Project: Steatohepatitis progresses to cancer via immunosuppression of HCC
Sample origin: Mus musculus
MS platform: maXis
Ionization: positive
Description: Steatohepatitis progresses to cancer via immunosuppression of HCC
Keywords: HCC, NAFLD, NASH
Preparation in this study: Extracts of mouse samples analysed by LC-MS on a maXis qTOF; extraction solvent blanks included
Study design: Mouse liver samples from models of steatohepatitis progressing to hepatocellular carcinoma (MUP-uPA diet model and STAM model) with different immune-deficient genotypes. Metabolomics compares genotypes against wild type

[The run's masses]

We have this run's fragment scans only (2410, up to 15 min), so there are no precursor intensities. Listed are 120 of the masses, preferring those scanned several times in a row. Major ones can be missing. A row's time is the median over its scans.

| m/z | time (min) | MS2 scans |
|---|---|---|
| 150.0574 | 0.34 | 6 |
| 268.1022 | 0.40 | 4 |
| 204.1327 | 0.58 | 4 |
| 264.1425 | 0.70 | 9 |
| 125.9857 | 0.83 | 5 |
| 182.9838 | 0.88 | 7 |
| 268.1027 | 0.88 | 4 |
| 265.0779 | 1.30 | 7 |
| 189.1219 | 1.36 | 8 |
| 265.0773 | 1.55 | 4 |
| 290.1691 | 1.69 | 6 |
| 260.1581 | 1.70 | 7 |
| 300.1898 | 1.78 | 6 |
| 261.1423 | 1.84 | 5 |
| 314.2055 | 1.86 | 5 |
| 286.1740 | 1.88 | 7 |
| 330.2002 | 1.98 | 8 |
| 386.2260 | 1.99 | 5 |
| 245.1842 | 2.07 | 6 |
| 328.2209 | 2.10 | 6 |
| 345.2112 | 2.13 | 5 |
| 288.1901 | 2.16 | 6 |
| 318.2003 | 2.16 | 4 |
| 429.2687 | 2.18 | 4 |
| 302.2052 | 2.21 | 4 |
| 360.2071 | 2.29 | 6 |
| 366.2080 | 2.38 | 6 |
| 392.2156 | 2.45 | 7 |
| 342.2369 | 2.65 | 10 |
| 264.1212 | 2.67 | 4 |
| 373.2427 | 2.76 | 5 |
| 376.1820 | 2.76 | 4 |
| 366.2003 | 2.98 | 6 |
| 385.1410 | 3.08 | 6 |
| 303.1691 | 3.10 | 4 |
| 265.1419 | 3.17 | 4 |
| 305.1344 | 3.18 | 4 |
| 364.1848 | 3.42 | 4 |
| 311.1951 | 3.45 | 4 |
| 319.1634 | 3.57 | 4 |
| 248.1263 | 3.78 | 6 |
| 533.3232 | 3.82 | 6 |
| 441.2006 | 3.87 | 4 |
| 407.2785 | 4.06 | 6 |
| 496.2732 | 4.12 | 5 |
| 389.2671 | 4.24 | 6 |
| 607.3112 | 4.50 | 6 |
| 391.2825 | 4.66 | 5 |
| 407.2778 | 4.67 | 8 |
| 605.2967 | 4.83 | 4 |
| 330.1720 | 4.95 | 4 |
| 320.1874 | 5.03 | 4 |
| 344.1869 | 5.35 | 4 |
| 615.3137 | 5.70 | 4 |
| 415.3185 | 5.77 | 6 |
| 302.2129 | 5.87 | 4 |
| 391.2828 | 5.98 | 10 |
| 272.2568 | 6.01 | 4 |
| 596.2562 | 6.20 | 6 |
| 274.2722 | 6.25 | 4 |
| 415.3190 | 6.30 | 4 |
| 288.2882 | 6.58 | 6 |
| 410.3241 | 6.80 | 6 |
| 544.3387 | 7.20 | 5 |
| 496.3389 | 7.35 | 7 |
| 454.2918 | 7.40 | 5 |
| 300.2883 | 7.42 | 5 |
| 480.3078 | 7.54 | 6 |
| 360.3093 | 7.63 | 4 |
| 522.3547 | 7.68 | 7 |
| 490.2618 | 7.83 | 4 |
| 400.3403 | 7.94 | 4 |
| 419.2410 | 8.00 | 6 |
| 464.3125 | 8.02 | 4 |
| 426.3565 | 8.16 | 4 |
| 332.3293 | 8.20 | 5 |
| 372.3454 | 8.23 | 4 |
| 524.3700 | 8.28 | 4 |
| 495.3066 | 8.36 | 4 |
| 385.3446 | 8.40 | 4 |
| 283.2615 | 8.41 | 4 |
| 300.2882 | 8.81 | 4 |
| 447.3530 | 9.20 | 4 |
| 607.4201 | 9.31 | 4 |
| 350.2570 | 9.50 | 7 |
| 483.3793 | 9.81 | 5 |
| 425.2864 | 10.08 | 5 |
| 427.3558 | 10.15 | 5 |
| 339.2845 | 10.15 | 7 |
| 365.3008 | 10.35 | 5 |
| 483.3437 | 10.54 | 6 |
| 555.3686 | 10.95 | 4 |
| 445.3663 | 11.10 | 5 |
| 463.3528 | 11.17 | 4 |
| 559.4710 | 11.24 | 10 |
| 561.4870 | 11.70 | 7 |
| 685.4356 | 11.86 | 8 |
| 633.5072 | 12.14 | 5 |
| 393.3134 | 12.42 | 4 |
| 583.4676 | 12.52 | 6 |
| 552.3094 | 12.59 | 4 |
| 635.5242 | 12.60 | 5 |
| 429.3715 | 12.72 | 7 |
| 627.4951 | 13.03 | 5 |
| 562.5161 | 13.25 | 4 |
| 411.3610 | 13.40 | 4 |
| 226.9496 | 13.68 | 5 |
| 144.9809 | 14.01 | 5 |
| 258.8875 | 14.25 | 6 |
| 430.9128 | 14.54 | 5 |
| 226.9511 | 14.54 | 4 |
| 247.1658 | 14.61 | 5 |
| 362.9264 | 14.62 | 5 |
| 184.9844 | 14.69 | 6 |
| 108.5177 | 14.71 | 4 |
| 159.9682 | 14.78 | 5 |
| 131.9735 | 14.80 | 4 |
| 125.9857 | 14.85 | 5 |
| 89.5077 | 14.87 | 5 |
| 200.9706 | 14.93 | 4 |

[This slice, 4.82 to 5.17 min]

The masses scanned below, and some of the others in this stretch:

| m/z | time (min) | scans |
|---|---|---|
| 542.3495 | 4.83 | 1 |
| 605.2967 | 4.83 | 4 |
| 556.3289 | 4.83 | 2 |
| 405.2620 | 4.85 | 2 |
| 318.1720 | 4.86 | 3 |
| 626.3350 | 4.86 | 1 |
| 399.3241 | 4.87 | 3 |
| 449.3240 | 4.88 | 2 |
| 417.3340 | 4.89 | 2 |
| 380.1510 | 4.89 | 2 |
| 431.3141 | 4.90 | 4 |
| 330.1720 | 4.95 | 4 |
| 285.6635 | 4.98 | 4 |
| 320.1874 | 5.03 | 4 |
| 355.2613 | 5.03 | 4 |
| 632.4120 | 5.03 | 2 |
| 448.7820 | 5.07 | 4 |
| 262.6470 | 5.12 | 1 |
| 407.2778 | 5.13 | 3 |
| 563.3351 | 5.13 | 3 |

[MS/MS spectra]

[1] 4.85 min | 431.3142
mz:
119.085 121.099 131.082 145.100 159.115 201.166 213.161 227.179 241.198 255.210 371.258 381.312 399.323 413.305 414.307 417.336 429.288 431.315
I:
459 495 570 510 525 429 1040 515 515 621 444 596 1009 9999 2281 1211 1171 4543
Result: The ion is C27H43O4+. Confidence 0.99.
Assigned peaks:
431.315: precursor
413.305: C27H41O3+ loss of H2O
371.258: C24H35O3+ loss of C3H8O
255.210: C19H27+
227.179: C17H23+
213.161: C16H21+
159.115: C12H15+
145.100: C11H13+
121.099: C9H13+
119.085: C9H11+

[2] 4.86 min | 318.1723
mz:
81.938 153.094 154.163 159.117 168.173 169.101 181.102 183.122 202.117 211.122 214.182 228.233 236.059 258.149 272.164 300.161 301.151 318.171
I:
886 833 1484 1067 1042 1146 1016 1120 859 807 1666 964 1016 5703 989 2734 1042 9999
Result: Ion formula probably C18H24NO4+. This scan alone may not settle the call.

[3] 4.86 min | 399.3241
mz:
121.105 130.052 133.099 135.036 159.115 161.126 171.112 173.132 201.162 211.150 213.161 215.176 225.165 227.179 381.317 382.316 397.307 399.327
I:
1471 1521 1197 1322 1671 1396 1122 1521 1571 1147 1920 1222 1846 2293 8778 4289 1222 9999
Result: Ion formula probably C27H43O2+.

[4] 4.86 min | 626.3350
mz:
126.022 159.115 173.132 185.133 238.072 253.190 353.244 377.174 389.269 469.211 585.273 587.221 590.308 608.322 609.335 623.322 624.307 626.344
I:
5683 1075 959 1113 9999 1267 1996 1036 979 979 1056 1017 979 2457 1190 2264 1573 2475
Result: Mass differences fit H2O to 608.322.

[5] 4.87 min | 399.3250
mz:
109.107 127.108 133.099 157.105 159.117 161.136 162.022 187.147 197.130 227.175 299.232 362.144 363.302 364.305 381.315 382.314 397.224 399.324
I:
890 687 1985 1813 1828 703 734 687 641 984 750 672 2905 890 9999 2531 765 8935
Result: Ion formula probably C27H43O2+. Confidence 0.87. Class: Steroids and steroid derivatives.
Candidates, with the chance of each:
Calcitriol, C=C1C(=CC=C2CCCC3(C)C2CCC3C(C)CCCC(C)(C)O)CC(O)CC1O as [M+H-H2O]+, p=25%
Secalciferol, C=C1CCC(O)CC1=CC=C1CCCC2(C)C1CCC2C(C)CCC(O)C(C)(C)O as [M+H-H2O]+, p=18%
Tacalcitol, C=C1C(=CC=C2CCCC3(C)C2CCC3C(C)CCC(O)C(C)C)CC(O)CC1O as [M+H-H2O]+, p=8%
CC(C)CC=CC(C)C1CCC2C3=CC4OC45CC(O)CCC5(C)C3CCC21C as [M+H]+, p=6%
not listed, p=43%
Assigned peaks:
399.324: precursor
381.315: C27H41O+ loss of H2O
363.302: C27H39+ loss of 2 H2O
197.130: C15H17+
187.147: C14H19+
159.117: C12H15+
133.099: C10H13+

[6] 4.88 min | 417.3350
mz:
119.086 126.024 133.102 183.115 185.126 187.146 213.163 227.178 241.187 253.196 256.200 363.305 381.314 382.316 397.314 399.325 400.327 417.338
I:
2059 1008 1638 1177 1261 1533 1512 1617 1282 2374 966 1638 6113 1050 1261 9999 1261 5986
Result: The ion is C27H45O3+. Confidence 1.00. Class: Steroids and steroid derivatives.
Candidates for C27H44O3 [M+H]+, with the chance of each:
Calcitriol, C=C1C(=CC=C2CCCC3(C)C2CCC3C(C)CCCC(C)(C)O)CC(O)CC1O, p=25%
Secalciferol, C=C1CCC(O)CC1=CC=C1CCCC2(C)C1CCC2C(C)CCC(O)C(C)(C)O, p=7%
20S,23-dihydroxycholecalciferol, C=C1CCC(O)CC1=CC=C1CCCC2(C)C1CCC2C(C)(O)CC(O)CC(C)C, p=7%
not listed, p=61%
Assigned peaks:
417.338: precursor
399.325: C27H43O2+ loss of H2O
381.314: C27H41O+ loss of 2 H2O
363.305: C27H39+ loss of 3 H2O
227.178: C17H23+
213.163: C16H21+
187.146: C14H19+
183.115: C14H15+
119.086: C9H11+

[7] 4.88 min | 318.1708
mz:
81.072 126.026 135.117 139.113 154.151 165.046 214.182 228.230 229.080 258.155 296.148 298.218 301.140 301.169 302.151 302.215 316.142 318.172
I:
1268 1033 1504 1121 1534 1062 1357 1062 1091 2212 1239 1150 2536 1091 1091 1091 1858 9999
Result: Ion formula probably C18H24NO4+. Much of the strong signal is not assigned to this ion.

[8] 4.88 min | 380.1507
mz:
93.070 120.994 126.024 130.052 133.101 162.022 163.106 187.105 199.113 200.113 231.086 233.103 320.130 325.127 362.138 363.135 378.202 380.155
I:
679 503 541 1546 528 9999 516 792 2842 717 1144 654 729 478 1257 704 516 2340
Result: Mass differences fit H2O to 362.138. By mass alone: 133.101 C10H13+, 93.070 C7H9+.

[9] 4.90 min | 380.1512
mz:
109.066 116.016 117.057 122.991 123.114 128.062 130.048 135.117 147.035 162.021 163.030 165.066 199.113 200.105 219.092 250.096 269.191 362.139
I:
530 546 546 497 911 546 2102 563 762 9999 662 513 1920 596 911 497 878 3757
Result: Mass differences fit H2O to 362.139. By mass alone: 135.117 C10H15+, 109.066 C7H9O+.

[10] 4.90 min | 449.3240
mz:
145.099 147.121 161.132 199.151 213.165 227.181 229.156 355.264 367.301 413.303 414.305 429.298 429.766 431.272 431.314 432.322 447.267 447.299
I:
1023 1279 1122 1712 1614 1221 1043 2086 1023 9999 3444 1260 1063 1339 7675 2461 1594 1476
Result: The ion is C27H45O5+. Confidence 0.92. Class: Steroids and steroid derivatives.
Assigned peaks:
431.314: C27H43O4+ loss of H2O
413.303: C27H41O3+ loss of 2 H2O
367.301: C26H39O+
355.264: C24H35O2+
229.156: C16H21O+
161.132: C12H17+

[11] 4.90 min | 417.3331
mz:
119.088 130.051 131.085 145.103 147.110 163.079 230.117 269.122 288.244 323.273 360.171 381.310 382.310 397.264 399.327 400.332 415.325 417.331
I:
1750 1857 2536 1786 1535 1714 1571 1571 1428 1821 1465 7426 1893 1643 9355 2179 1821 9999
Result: The ion is C27H45O3+. This scan alone may not settle the call. Much of the strong signal is not assigned to this ion.

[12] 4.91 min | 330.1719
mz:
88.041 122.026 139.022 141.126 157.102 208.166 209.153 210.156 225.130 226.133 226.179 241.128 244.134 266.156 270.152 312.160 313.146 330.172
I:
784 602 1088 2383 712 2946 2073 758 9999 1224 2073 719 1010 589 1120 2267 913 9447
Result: Ion C16H28NO4S+, likely [M+H]+ of C16H27NO4S; structure open. Confidence 0.90.
Assigned peaks:
330.172: precursor
313.146: C16H25O4S+ loss of NH3
312.160: C16H26NO3S+ loss of H2O
270.152: C14H24NO2S+ loss of C2H4O2
266.156: C15H24NOS+ loss of CH2O2 + H2O
226.179: C13H24NO2+
225.130: C13H21OS+
209.153: C13H21O2+
208.166: C13H22NO+
157.102: C9H17S+
141.126: C9H17O+
122.026: C3H8NO2S+

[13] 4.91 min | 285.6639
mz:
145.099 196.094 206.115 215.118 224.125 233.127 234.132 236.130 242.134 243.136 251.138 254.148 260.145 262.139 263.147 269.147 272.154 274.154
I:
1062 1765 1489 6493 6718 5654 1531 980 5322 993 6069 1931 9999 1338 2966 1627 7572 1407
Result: Not annotated.

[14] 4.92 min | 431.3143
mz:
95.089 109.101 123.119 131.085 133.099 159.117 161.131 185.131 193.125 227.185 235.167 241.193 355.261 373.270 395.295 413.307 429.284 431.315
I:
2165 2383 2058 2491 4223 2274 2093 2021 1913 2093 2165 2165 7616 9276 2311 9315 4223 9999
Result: The ion is C27H43O4+. Confidence 0.91.
Assigned peaks:
431.315: precursor
413.307: C27H41O3+ loss of H2O
395.295: C27H39O2+ loss of 2 H2O
373.270: C24H37O3+ loss of C3H6O
355.261: C24H35O2+ loss of C3H8O2
241.193: C18H25+
235.167: C15H23O2+
185.131: C14H17+
161.131: C12H17+
159.117: C12H15+
133.099: C10H13+
131.085: C10H11+
109.101: C8H13+

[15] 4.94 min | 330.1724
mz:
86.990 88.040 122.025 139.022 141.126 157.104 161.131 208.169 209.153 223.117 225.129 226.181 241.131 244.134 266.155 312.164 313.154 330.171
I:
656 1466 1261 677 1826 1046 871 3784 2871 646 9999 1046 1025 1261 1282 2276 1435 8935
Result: Ion C16H28NO4S+, likely [M+H]+ of C16H27NO4S; structure open. Confidence 0.88. Class: Carboxylic acids and derivatives.
Assigned peaks:
330.171: precursor
312.164: C16H26NO3S+ loss of H2O
266.155: C15H24NOS+ loss of CH2O2 + H2O
226.181: C13H24NO2+
225.129: C13H21OS+
209.153: C13H21O2+
208.169: C13H22NO+
161.131: C12H17+
157.104: C9H17S+
141.126: C9H17O+
139.022: C7H7OS+
122.025: C3H8NO2S+
88.040: C3H6NO2+
86.990: C3H3OS+

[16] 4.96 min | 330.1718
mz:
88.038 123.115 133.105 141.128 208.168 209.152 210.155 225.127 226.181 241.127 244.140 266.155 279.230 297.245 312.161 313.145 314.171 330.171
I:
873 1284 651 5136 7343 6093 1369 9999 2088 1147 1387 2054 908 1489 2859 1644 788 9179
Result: Ion C16H28NO4S+, likely [M+H]+ of C16H27NO4S; structure open. Confidence 0.87. Class: Carboxylic acids and derivatives.
Assigned peaks:
330.171: precursor
313.145: C16H25O4S+ loss of NH3
312.161: C16H26NO3S+ loss of H2O
266.155: C15H24NOS+ loss of CH2O2 + H2O
241.127: C13H21O2S+ loss of C3H7NO2
209.152: C13H21O2+
208.168: C13H22NO+
133.105: C7H17S+
123.115: C9H15+
88.038: C3H6NO2+

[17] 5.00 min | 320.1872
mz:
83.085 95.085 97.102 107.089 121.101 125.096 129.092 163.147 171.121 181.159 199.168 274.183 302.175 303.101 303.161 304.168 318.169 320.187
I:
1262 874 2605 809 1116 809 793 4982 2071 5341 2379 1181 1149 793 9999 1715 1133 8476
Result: Ion formula probably C18H26NO4+. Confidence 0.59.
Assigned peaks:
320.187: precursor
303.161: C18H23O4+ loss of NH3
302.175: C18H24NO3+ loss of H2O
199.168: C12H23O2+
181.159: C12H21O+
163.147: C12H19+
129.092: C7H13O2+
125.096: C8H13O+
121.101: C9H13+
97.102: C7H13+
95.085: C7H11+
83.085: C6H11+

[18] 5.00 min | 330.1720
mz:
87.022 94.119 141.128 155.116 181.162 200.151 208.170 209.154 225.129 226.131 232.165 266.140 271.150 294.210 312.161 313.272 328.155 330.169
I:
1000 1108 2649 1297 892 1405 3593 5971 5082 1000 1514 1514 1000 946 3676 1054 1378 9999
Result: Ion formula probably C16H28NO4S+. This scan alone may not settle the call. Confidence 0.73.
Assigned peaks:
330.169: precursor
312.161: C16H26NO3S+ loss of H2O
225.129: C13H21OS+
209.154: C13H21O2+
208.170: C13H22NO+
141.128: C9H17O+

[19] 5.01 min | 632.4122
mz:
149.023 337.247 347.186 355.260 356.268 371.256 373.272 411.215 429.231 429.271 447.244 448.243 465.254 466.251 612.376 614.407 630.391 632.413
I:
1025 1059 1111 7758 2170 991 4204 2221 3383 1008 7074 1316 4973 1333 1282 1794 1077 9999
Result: Ion formula probably C36H58NO8+. This scan alone may not settle the call. Confidence 0.57.
Assigned peaks:
632.413: precursor
614.407: C36H56NO7+ loss of H2O
373.272: C24H37O3+
371.256: C24H35O3+
355.260: C24H35O2+
149.023: C8H5O3+

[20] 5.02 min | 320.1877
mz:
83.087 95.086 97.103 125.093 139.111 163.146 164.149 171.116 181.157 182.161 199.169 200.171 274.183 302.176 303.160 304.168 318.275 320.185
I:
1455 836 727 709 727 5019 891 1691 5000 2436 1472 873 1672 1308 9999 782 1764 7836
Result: Mass differences fit NH3 to 303.160, H2O to 302.176. Formula candidates: C18H26NO4+ 0.67; C15H30NO4S+ 0.33. If C18H26NO4+: assigned product ions: 303.160 C18H23O4+, 302.176 C18H24NO3+, 199.169 C12H23O2+, 181.157 C12H21O+, 171.116 C13H15+, 163.146 C12H19+, 139.111 C9H15O+, 95.086 C7H11+.

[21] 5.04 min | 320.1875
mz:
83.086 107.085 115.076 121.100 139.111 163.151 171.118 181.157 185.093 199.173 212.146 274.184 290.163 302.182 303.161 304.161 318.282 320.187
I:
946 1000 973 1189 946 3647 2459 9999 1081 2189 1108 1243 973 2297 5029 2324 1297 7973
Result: Mass differences fit NH3 to 303.161. By mass alone: 107.085 C8H11+, 83.086 C6H11+.

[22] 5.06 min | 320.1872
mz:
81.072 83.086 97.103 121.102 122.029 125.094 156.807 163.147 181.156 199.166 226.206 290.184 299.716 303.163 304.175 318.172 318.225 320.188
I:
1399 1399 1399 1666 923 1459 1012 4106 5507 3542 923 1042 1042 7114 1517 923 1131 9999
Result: By mass alone: 121.102 C9H13+, 83.086 C6H11+. Formula candidates: C15H30NO4S+ 0.29.

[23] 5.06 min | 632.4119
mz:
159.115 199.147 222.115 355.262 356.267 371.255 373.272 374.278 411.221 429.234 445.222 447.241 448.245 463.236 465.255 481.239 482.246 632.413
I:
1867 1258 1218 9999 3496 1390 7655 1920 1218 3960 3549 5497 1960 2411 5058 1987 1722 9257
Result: Ion formula probably C36H58NO8+. This scan alone may not settle the call. Confidence 0.78.
Assigned peaks:
632.413: precursor
445.222: C25H33O7+
373.272: C24H37O3+
371.255: C24H35O3+
355.262: C24H35O2+
199.147: C15H19+
159.115: C12H15+

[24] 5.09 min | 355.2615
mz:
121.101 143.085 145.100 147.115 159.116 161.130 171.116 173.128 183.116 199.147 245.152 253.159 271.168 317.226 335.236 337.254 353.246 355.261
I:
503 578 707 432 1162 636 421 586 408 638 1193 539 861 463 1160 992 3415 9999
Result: The ion is C24H35O2+. Confidence 0.95. Class: Steroids and steroid derivatives.
Assigned peaks:
355.261: precursor
337.254: C24H33O+ loss of H2O
271.168: C18H23O2+ loss of C6H12
253.159: C18H21O+
245.152: C16H21O2+
199.147: C15H19+
183.116: C14H15+
171.116: C13H15+
161.130: C12H17+
159.116: C12H15+
147.115: C11H15+
145.100: C11H13+
143.085: C11H11+
121.101: C9H13+

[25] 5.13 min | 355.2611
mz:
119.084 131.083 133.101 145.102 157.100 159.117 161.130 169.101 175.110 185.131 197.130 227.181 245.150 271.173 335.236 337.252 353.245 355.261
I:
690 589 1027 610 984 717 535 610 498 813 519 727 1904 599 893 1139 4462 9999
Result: The ion is C24H35O2+. Confidence 0.99. Class: Steroids and steroid derivatives.
Assigned peaks:
355.261: precursor
337.252: C24H33O+ loss of H2O
245.150: C16H21O2+
197.130: C15H17+
185.131: C14H17+
175.110: C12H15O+
169.101: C13H13+
159.117: C12H15+
157.100: C12H13+
145.102: C11H13+
133.101: C10H13+
119.084: C9H11+

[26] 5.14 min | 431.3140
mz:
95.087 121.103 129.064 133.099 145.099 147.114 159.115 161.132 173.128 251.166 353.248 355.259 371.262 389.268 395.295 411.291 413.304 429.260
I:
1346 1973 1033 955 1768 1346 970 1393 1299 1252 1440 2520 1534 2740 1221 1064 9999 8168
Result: The ion is C27H43O4+. Confidence 0.93.
Assigned peaks:
413.304: C27H41O3+ loss of H2O
395.295: C27H39O2+ loss of 2 H2O
389.268: C24H37O4+ loss of C3H6
355.259: C24H35O2+ loss of C3H8O2
353.248: C24H33O2+
161.132: C12H17+
159.115: C12H15+
147.114: C11H15+
145.099: C11H13+
133.099: C10H13+

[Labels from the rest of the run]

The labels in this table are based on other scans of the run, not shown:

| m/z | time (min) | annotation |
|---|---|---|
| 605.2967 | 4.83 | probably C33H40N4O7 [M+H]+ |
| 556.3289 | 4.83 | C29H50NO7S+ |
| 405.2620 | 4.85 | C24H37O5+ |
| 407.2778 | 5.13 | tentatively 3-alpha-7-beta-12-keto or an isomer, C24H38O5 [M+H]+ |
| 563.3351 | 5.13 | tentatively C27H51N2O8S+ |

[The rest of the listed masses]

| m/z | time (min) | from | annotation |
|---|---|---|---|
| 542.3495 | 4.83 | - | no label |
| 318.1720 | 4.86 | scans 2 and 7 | tentatively C18H24NO4+ |
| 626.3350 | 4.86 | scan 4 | no label |
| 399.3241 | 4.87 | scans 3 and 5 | tentatively C27H43O2+ |
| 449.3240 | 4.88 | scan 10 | C27H45O5+ |
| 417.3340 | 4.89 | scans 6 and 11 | C27H45O3+ |
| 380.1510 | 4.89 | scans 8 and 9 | no label |
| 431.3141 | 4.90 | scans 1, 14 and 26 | C27H43O4+ |
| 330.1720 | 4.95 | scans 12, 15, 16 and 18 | probably C16H27NO4S [M+H]+ |
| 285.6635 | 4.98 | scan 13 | no label |
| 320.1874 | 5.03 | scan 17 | tentatively C18H26NO4+ |
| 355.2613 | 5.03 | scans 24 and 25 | C24H35O2+ |
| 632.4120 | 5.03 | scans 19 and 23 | tentatively C36H58NO8+ |
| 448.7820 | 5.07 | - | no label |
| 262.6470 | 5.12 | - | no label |